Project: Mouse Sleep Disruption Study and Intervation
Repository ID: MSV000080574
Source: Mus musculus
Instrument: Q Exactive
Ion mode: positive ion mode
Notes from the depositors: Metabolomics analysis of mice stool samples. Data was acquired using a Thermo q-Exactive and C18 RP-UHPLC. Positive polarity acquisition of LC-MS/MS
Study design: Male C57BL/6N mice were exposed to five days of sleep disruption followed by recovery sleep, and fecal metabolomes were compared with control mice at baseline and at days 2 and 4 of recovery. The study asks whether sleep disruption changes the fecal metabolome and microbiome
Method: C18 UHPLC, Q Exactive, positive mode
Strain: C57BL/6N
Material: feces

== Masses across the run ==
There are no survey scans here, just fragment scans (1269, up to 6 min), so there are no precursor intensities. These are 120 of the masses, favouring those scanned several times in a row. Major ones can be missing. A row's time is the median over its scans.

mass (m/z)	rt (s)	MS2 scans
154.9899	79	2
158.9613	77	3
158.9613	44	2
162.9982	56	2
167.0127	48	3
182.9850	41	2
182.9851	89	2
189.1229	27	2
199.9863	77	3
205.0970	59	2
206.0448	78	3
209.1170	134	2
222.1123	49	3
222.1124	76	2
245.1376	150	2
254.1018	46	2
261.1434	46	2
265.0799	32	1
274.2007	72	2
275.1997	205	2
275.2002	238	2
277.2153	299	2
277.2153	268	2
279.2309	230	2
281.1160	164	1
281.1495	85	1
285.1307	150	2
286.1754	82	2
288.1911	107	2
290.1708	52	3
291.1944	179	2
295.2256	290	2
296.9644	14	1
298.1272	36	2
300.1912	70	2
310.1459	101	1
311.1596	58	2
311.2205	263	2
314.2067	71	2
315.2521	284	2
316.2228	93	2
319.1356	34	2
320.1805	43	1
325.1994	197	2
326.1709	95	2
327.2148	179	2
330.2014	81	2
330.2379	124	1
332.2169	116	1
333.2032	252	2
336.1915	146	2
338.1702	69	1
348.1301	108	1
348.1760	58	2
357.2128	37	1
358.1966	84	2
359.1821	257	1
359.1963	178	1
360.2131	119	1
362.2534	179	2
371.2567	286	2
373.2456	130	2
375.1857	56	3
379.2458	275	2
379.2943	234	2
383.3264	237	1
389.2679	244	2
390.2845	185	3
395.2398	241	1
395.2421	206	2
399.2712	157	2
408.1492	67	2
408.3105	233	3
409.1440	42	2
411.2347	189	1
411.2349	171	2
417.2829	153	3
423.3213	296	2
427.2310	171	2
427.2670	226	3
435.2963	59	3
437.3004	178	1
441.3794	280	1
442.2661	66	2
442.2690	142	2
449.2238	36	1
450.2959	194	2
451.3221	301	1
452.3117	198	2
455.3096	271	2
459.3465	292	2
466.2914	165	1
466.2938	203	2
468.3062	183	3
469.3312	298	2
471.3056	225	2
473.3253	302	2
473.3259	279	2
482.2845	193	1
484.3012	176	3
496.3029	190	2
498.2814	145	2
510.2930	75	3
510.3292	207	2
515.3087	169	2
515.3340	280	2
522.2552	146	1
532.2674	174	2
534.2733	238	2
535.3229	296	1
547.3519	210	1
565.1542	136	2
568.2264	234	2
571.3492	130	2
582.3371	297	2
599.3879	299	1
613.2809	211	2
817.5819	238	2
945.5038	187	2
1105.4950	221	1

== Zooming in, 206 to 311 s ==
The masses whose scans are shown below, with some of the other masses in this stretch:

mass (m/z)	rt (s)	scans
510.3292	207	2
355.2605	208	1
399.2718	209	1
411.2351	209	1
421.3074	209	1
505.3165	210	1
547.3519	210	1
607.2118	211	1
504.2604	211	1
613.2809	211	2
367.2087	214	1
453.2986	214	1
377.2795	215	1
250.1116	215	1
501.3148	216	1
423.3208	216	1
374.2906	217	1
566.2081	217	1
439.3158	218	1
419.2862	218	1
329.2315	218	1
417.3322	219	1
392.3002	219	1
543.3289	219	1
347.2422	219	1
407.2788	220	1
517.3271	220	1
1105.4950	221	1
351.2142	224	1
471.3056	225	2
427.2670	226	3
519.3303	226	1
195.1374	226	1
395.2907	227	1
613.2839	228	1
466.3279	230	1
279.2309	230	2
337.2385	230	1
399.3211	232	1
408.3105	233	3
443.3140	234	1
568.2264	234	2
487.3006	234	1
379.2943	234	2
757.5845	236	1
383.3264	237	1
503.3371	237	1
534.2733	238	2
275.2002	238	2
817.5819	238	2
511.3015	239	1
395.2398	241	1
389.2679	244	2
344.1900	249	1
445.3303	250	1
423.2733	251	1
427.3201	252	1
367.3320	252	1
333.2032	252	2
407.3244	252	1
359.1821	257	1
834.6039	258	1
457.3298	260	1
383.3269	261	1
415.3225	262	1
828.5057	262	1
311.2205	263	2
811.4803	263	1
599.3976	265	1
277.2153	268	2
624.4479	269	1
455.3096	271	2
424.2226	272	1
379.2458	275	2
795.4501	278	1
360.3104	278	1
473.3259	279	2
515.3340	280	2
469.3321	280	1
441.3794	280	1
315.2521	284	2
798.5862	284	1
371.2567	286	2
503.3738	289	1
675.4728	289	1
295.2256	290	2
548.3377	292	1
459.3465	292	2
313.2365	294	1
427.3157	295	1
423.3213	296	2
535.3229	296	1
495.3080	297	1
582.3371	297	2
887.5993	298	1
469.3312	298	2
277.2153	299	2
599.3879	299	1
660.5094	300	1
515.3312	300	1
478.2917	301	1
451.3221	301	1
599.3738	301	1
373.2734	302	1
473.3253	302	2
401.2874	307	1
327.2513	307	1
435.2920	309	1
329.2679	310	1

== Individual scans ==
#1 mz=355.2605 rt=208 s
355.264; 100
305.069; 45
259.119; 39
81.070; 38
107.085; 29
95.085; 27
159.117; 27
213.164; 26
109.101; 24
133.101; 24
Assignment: Tentative composition C24H35O2+.
Annotated peaks:
  355.264 C24H35O2+ precursor
  213.164 C16H21+
  159.117 C12H15+
  133.101 C10H13+
  109.101 C8H13+
  107.085 C8H11+
  95.085 C7H11+
  81.070 C6H9+

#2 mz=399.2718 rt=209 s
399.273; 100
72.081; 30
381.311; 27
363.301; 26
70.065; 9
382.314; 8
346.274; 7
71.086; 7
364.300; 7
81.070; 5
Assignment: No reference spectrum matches. Formula: undetermined. Small ions: 81.070 C6H9+, 72.081 C4H10N+, 71.086 C5H11+, 70.065 C4H8N+.

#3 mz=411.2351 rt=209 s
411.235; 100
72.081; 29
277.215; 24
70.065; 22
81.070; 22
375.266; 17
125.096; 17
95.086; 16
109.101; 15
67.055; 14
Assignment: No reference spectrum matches. Formula: undetermined. Small ions: 109.101 C8H13+, 95.086 C7H11+, 81.070 C6H9+, 72.081 C4H10N+, 70.065 C4H8N+, 67.055 C5H7+.

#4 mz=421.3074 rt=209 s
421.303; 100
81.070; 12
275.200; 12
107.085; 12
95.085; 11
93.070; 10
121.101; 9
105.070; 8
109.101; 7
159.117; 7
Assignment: Tentative composition C24H41N2O4+.
Annotated peaks:
  421.303 C24H41N2O4+ precursor
  275.200 C18H27O2+
  159.117 C12H15+
  121.101 C9H13+
  109.101 C8H13+
  107.085 C8H11+
  105.070 C8H9+
  95.085 C7H11+
  93.070 C7H9+
  81.070 C6H9+

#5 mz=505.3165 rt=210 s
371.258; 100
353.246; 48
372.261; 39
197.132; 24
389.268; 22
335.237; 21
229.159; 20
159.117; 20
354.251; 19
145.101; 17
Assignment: Ion C29H45O7+, likely [M+H]+ of C29H44O7; structure open. A better scan would help confirm this.
Annotated peaks:
  389.268 C24H37O4+
  371.258 C24H35O3+
  353.246 C24H33O2+
  229.159 C16H21O+
  197.132 C15H17+
  159.117 C12H15+
  145.101 C11H13+

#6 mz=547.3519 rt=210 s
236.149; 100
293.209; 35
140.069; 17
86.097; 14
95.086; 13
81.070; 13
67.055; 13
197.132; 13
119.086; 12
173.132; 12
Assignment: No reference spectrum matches. Formula: undetermined. Small ions: 173.132 C13H17+, 119.086 C9H11+, 95.086 C7H11+, 86.097 C5H12N+, 81.070 C6H9+, 67.055 C5H7+.

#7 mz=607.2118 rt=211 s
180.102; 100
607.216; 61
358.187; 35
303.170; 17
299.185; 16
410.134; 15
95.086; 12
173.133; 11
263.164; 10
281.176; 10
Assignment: Tentative composition C31H36NaO11+. A better scan would help confirm this.

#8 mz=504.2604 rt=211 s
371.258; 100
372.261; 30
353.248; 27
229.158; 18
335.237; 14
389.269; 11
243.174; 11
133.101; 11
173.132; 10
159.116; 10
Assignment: Ion formula C24H42NO8S+; adduct and structure open.

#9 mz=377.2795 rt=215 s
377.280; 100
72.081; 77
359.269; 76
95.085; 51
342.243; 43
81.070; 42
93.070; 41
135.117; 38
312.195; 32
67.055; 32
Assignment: Tentative composition C22H37N2O3+.
Annotated peaks:
  377.280 C22H37N2O3+ precursor
  359.269 C22H35N2O2+ loss of H2O
  342.243 C22H32NO2+ loss of H2O + NH3
  135.117 C10H15+
  95.085 C7H11+
  93.070 C7H9+
  81.070 C6H9+
  72.081 C4H10N+
  67.055 C5H7+

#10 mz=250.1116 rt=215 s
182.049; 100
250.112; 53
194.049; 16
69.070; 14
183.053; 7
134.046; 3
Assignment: Tentatively N-(3-methylbut-2-enyl)-2-methylsulfanyl-7H-purin-6-amine, CSc1nc(NCC=C(C)C)c2[nH]cnc2n1 (C11H15N5S, [M+H]+).
Annotated peaks:
  250.112 C11H16N5S+ precursor
  194.049 C7H8N5S+ loss of C4H8
  182.049 C6H8N5S+ loss of C5H8
  69.070 C5H9+
Chance of each structure for C11H15N5S [M+H]+:
  N-(3-methylbut-2-enyl)-2-methylsulfanyl-7H-purin-6-amine, CSc1nc(NCC=C(C)C)c2[nH]cnc2n1, p=0.62
  something else, p=0.38

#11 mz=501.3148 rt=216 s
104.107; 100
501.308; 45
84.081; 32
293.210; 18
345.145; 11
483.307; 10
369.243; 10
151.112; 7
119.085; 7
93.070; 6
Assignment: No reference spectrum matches. Ranked ion formulas (unconfirmed): C25H45N2O8+ 0.44. Small ions: 119.085 C9H11+, 104.107 C5H14NO+, 93.070 C7H9+, 84.081 C5H10N+.

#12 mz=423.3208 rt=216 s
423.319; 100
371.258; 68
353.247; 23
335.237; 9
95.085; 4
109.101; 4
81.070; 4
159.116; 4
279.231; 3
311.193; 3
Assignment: Tentative composition C24H43N2O4+. This ion alone may not settle the call.

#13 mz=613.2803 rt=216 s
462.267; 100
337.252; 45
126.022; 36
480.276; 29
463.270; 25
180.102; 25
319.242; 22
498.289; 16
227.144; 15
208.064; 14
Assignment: Tentatively 3-Sulfocholyltaurine, CC(CCC(=O)NCCS(=O)(=O)O)C1CCC2C3C(O)CC4CC(OS(=O)(=O)O)CCC4(C)C3CC(O)C12C or a related isomer (C26H45NO10S2, [M+NH4]+).
Annotated peaks:
  498.289 C23H48NO6S2+
  462.267 C22H40NO9+
  227.144 C16H19O+
  208.064 C7H14NO4S+
  180.102 C10H14NO2+
  126.022 C2H8NO3S+
Chance of each structure for C26H45NO10S2 [M+NH4]+:
  3-Sulfocholyltaurine, CC(CCC(=O)NCCS(=O)(=O)O)C1CCC2C3C(O)CC4CC(OS(=O)(=O)O)CCC4(C)C3CC(O)C12C, p=0.23
  CC(CCC(=O)NCCS(=O)(=O)O)C1CCC2C3C(OS(=O)(=O)O)CC4CC(O)CCC4(C)C3CC(O)C12C, p=0.14
  CC(CCC(=O)NCCS(=O)(=O)O)C1CCC2C3C(O)CC4CC(O)CCC4(C)C3CC(OS(=O)(=O)O)C12C (in silico), p=0.03
  something else, p=0.60

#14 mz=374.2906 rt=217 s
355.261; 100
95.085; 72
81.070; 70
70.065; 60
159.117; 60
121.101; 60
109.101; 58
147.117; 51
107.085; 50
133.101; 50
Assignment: Tentative composition C20H40NO5+.
Annotated peaks:
  159.117 C12H15+
  147.117 C11H15+
  133.101 C10H13+
  121.101 C9H13+
  109.101 C8H13+
  107.085 C8H11+
  95.085 C7H11+
  81.070 C6H9+

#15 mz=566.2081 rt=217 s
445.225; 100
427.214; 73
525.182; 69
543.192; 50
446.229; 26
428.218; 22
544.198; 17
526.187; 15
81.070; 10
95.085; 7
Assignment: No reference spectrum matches. Formula: undetermined. Small ions: 95.085 C7H11+, 81.070 C6H9+.

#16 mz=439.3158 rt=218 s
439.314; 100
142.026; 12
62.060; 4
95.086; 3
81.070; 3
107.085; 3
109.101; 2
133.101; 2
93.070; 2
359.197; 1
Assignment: Tentative composition C24H43N2O5+. This ion alone may not settle the call.
Annotated peaks:
  439.314 C24H43N2O5+ precursor
  142.026 C6H6O4+•
  133.101 C10H13+
  109.101 C8H13+
  107.085 C8H11+
  95.086 C7H11+
  93.070 C7H9+
  81.070 C6H9+
  62.060 C2H8NO+

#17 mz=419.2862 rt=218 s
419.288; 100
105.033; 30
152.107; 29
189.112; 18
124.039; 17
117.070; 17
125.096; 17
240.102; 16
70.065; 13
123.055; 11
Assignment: Tentative composition C22H40N2NaO4+. This ion alone may not settle the call.
Annotated peaks:
  419.288 C22H40N2NaO4+ precursor
  189.112 C9H17O4+
  152.107 C9H14NO+
  125.096 C8H13O+
  124.039 C6H6NO2+
  123.055 C6H7N2O+
  117.070 C9H9+
  105.033 C7H5O+
  70.065 C4H8N+

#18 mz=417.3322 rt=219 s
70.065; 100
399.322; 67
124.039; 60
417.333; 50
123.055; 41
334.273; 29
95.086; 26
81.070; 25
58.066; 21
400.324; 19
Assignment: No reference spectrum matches. Formula: undetermined. Precursor loses H2O to 399.322. Small ions: 95.086 C7H11+, 81.070 C6H9+, 70.065 C4H8N+, 58.066 C3H8N+.

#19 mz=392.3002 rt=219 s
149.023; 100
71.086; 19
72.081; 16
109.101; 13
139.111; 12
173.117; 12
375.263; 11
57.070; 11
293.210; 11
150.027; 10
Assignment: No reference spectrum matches. Formula: undetermined. Small ions: 109.101 C8H13+, 72.081 C4H10N+, 71.086 C5H11+, 57.070 C4H9+.

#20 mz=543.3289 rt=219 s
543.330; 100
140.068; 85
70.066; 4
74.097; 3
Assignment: Ion formula C30H48NaO7+; adduct and structure open. This ion alone may not settle the call.

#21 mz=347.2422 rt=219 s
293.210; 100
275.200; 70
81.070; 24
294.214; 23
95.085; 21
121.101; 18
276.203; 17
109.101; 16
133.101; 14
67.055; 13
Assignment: Ion C18H35O6+, likely [M+H]+ of C18H34O6; structure open. Class: Fatty Acyls.
Annotated peaks:
  293.210 C18H29O3+ loss of 3 H2O
  275.200 C18H27O2+
  133.101 C10H13+
  121.101 C9H13+
  109.101 C8H13+
  95.085 C7H11+
  81.070 C6H9+
  67.055 C5H7+

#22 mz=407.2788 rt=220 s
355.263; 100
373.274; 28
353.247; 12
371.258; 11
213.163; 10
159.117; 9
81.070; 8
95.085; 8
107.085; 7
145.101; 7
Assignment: Ion formula C24H39O5+; adduct and structure open.

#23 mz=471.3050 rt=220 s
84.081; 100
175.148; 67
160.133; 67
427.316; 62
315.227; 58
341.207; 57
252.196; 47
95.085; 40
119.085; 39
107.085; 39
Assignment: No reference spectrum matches. Ranked ion formulas (unconfirmed): C24H43N2O7+ 0.17. Precursor loses CO2 to 427.316. Small ions: 119.085 C9H11+, 107.085 C8H11+, 95.085 C7H11+, 84.081 C5H10N+.

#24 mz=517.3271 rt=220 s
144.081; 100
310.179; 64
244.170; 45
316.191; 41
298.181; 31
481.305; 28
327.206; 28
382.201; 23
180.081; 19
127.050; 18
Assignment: Level 4: C29H44N2O6 | [M+H]+.
Annotated peaks:
  481.305 C29H41N2O4+ loss of 2 H2O
  327.206 C20H27N2O2+
  316.191 C19H26NO3+
  310.179 C20H24NO2+
  298.181 C19H24NO2+
  244.170 C16H22NO+
  180.081 C13H10N+
  144.081 C10H10N+
  127.050 C5H7N2O2+

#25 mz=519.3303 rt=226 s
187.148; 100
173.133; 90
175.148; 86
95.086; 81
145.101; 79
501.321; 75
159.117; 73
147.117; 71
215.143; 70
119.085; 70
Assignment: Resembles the [M+H]+ spectrum of 9-acetyl-17-hydroxy-10,14-dimethyl-20-oxahexacyclo[11.9.0.0<2,10>.0<4,9>.0<14, 19>.0<19,21>]docosane (CC(=O)C12CCCCC1CC1C3CC4OC45CC(O)CCC5(C)C3CCC12C, m/z 387.2894); the precursor differs by +C5H8O4. That gives C30H46O7 ([M+H]+). The link is tentative.
Annotated peaks:
  501.321 C30H45O6+ loss of H2O
  187.148 C14H19+
  175.148 C13H19+
  173.133 C13H17+
  159.117 C12H15+
  147.117 C11H15+
  145.101 C11H13+
  119.085 C9H11+
  95.086 C7H11+

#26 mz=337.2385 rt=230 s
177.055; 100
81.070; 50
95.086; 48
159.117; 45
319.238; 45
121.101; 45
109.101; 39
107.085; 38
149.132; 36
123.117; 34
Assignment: Tentative composition C20H33O4+.
Annotated peaks:
  177.055 C10H9O3+
  159.117 C12H15+
  149.132 C11H17+
  123.117 C9H15+
  121.101 C9H13+
  109.101 C8H13+
  107.085 C8H11+
  95.086 C7H11+
  81.070 C6H9+

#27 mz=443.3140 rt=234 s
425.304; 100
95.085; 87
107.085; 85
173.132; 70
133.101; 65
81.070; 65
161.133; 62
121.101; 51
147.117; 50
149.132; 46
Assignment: Ion formula C28H43O4+; adduct and structure open.
Annotated peaks:
  425.304 C28H41O3+ loss of H2O
  173.132 C13H17+
  161.133 C12H17+
  149.132 C11H17+
  147.117 C11H15+
  133.101 C10H13+
  121.101 C9H13+
  107.085 C8H11+
  95.085 C7H11+
  81.070 C6H9+

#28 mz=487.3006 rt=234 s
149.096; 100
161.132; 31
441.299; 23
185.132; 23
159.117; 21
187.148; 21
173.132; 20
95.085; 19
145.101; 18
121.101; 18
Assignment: Ion formula C29H43O6+; adduct and structure open.
Annotated peaks:
  441.299 C28H41O4+ loss of CH2O2
  187.148 C14H19+
  185.132 C14H17+
  173.132 C13H17+
  161.132 C12H17+
  159.117 C12H15+
  149.096 C10H13O+
  145.101 C11H13+
  121.101 C9H13+
  95.085 C7H11+

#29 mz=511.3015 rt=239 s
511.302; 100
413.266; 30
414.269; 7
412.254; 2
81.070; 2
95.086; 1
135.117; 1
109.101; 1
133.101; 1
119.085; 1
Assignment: Ion C29H44NaO6+, likely [M+Na]+ of C29H44O6; structure open.
Annotated peaks:
  511.302 C29H44NaO6+ precursor
  135.117 C10H15+
  95.086 C7H11+
  81.070 C6H9+

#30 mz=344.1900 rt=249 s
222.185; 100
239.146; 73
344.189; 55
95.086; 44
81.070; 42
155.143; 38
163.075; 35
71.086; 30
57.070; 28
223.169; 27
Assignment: Ion formula C17H30NO4S+; adduct and structure open.
Annotated peaks:
  344.189 C17H30NO4S+ precursor
  239.146 C14H23OS+
  223.169 C14H23O2+
  222.185 C14H24NO+
  163.075 C10H11O2+
  155.143 C10H19O+
  95.086 C7H11+
  81.070 C6H9+
  71.086 C5H11+
  57.070 C4H9+

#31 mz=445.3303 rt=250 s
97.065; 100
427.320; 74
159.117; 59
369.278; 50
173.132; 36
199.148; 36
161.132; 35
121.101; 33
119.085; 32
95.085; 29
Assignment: Ion C28H45O4+, likely [M+H]+ of C28H44O4; structure open.
Annotated peaks:
  427.320 C28H43O3+ loss of H2O
  369.278 C25H37O2+ loss of C3H8O2
  199.148 C15H19+
  173.132 C13H17+
  161.132 C12H17+
  159.117 C12H15+
  121.101 C9H13+
  119.085 C9H11+
  97.065 C6H9O+
  95.085 C7H11+

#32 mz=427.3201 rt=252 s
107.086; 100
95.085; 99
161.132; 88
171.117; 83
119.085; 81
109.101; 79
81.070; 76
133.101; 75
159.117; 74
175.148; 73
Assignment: Comes out with scan 31, and the two masses fit one molecule, C28H44O4, as [M+H]+ there and [M+H-H2O]+ here. So this ion is probably C28H43O3+.
Annotated peaks:
  175.148 C13H19+
  171.117 C13H15+
  161.132 C12H17+
  159.117 C12H15+
  133.101 C10H13+
  119.085 C9H11+
  109.101 C8H13+
  107.086 C8H11+
  95.085 C7H11+
  81.070 C6H9+

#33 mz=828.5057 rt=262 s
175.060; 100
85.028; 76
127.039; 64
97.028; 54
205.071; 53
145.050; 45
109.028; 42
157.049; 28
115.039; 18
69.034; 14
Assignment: Ion C43H74NO14+, likely [M+NH4]+ of C43H70O14; structure open.
Annotated peaks:
  205.071 C8H13O6+
  175.060 C7H11O5+
  157.049 C7H9O4+
  145.050 C6H9O4+
  127.039 C6H7O3+
  115.039 C5H7O3+
  109.028 C6H5O2+
  97.028 C5H5O2+
  85.028 C4H5O2+
  69.034 C4H5O+

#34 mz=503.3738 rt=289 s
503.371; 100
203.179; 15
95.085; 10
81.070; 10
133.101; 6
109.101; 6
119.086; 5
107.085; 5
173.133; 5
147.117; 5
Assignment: Ion formula C31H51O5+; adduct and structure open.
Annotated peaks:
  503.371 C31H51O5+ precursor
  203.179 C15H23+
  173.133 C13H17+
  147.117 C11H15+
  133.101 C10H13+
  119.086 C9H11+
  109.101 C8H13+
  107.085 C8H11+
  95.085 C7H11+
  81.070 C6H9+

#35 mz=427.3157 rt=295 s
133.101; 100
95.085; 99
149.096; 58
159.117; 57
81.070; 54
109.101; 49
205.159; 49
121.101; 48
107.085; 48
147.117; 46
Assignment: Best formula C26H44O3 as [M+Na]+; not identified further.
Annotated peaks:
  205.159 C14H21O+
  159.117 C12H15+
  149.096 C10H13O+
  147.117 C11H15+
  133.101 C10H13+
  121.101 C9H13+
  109.101 C8H13+
  107.085 C8H11+
  95.085 C7H11+
  81.070 C6H9+

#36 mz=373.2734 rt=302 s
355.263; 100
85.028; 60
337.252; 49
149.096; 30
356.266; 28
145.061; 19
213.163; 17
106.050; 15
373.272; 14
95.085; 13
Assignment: Ion formula C24H37O3+; adduct and structure open.
Annotated peaks:
  373.272 C24H37O3+ precursor
  355.263 C24H35O2+ loss of H2O
  337.252 C24H33O+ loss of 2 H2O
  213.163 C16H21+
  149.096 C10H13O+
  95.085 C7H11+
  85.028 C4H5O2+

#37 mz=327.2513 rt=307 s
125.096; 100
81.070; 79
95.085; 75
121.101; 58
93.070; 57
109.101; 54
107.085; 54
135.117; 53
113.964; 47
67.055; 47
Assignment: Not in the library, but it fragments like FA 18:1;O2 offset by +12.0000 = +C. Formula C19H34O4, [M+H]+. The link is tentative.
Annotated peaks:
  135.117 C10H15+
  125.096 C8H13O+
  121.101 C9H13+
  109.101 C8H13+
  107.085 C8H11+
  95.085 C7H11+
  93.070 C7H9+
  81.070 C6H9+
  67.055 C5H7+

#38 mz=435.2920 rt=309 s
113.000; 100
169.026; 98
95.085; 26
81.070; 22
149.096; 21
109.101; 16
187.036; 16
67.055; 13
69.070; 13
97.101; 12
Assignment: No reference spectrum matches. Formula: undetermined. Small ions: 109.101 C8H13+, 97.101 C7H13+, 95.085 C7H11+, 81.070 C6H9+, 69.070 C5H9+, 67.055 C5H7+.

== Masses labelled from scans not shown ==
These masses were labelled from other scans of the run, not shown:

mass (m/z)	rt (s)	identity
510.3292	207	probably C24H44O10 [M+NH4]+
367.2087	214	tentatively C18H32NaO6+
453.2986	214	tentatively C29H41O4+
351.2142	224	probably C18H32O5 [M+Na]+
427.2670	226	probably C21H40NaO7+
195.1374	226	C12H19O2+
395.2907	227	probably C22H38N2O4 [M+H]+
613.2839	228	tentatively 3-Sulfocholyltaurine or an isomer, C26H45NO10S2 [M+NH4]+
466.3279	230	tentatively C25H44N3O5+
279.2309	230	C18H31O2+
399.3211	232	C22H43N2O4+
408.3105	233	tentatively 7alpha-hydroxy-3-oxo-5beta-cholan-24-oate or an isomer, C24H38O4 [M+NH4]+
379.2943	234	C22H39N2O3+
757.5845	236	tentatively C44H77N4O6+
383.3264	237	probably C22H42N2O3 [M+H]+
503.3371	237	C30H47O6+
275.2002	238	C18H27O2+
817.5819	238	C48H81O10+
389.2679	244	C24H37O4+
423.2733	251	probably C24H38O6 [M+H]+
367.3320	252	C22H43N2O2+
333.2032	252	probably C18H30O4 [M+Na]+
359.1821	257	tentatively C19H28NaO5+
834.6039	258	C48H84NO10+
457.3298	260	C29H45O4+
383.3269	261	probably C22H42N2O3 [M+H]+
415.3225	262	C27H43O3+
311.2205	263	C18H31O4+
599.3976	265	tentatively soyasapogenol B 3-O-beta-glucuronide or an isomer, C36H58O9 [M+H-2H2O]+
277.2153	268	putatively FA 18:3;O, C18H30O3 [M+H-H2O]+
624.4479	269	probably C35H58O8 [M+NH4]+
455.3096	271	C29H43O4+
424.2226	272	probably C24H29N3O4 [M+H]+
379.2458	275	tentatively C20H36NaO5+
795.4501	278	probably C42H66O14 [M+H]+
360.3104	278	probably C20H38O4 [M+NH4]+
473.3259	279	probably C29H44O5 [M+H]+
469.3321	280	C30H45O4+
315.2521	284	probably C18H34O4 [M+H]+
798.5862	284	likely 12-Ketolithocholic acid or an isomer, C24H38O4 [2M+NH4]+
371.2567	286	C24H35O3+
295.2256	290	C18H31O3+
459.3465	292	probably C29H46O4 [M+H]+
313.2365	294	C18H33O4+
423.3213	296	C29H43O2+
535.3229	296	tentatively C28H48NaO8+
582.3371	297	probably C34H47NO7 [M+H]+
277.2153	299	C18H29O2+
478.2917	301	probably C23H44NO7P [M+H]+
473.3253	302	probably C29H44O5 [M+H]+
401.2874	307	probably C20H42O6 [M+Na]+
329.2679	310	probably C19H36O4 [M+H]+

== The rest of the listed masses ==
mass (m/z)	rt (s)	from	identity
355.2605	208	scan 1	tentatively C24H35O2+
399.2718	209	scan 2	not assigned
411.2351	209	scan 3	not assigned
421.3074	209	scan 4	tentatively C24H41N2O4+
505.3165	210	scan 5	probably C29H44O7 [M+H]+
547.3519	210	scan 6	not assigned
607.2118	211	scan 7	tentatively C31H36NaO11+
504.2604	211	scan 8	probably C24H42NO8S+
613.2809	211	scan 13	tentatively 3-Sulfocholyltaurine or an isomer, C26H45NO10S2 [M+NH4]+
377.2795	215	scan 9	tentatively C22H37N2O3+
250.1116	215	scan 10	tentatively N-(3-methylbut-2-enyl)-2-methylsulfanyl-7H-purin-6-amine, C11H15N5S [M+H]+
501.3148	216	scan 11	not assigned
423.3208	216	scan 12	tentatively C24H43N2O4+
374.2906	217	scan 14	tentatively C20H40NO5+
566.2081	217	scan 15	not assigned
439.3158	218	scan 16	tentatively C24H43N2O5+
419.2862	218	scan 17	tentatively C22H40N2NaO4+
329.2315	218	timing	probably [M+H-H2O]+ of the molecule that gives 347.2422 (C18H34O6)
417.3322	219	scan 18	not assigned
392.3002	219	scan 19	not assigned
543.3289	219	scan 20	probably C30H48NaO7+
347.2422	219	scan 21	probably C18H34O6 [M+H]+
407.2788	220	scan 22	probably C24H39O5+
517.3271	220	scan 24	probably C29H44N2O6 [M+H]+
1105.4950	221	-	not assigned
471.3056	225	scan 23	not assigned
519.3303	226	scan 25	probably C30H46O7 [M+H]+
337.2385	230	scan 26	tentatively C20H33O4+
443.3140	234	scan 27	C28H43O4+
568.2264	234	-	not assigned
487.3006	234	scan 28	C29H43O6+
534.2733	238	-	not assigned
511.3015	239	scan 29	probably C29H44O6 [M+Na]+
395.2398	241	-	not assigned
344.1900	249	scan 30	C17H30NO4S+
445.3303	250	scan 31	probably C28H44O4 [M+H]+
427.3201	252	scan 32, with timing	probably [M+H-H2O]+ of the molecule that gives 445.3303 (C28H44O4)
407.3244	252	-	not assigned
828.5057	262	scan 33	probably C43H70O14 [M+NH4]+
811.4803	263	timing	probably [M+H]+ of the molecule that gives 828.5057 (C43H70O14)
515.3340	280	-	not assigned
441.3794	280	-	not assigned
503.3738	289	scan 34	C31H51O5+
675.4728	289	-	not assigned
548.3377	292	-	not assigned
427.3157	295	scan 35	probably C26H44O3 [M+Na]+
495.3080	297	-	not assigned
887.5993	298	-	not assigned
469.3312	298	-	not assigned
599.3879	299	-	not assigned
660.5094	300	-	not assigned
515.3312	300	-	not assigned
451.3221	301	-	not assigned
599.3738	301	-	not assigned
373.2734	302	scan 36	C24H37O3+
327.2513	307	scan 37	probably C19H34O4 [M+H]+
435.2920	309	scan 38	not assigned

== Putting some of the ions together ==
- At 219 s, 2 masses probably come from one molecule, C18H34O6: 347.2422 [M+H]+ and 329.2315 [M+H-H2O]+.
- At 250 s, 2 masses probably come from one molecule, C28H44O4: 445.3303 [M+H]+ and 427.3201 [M+H-H2O]+.
- At 262 s, 2 masses probably come from one molecule, C43H70O14: 828.5057 [M+NH4]+ and 811.4803 [M+H]+.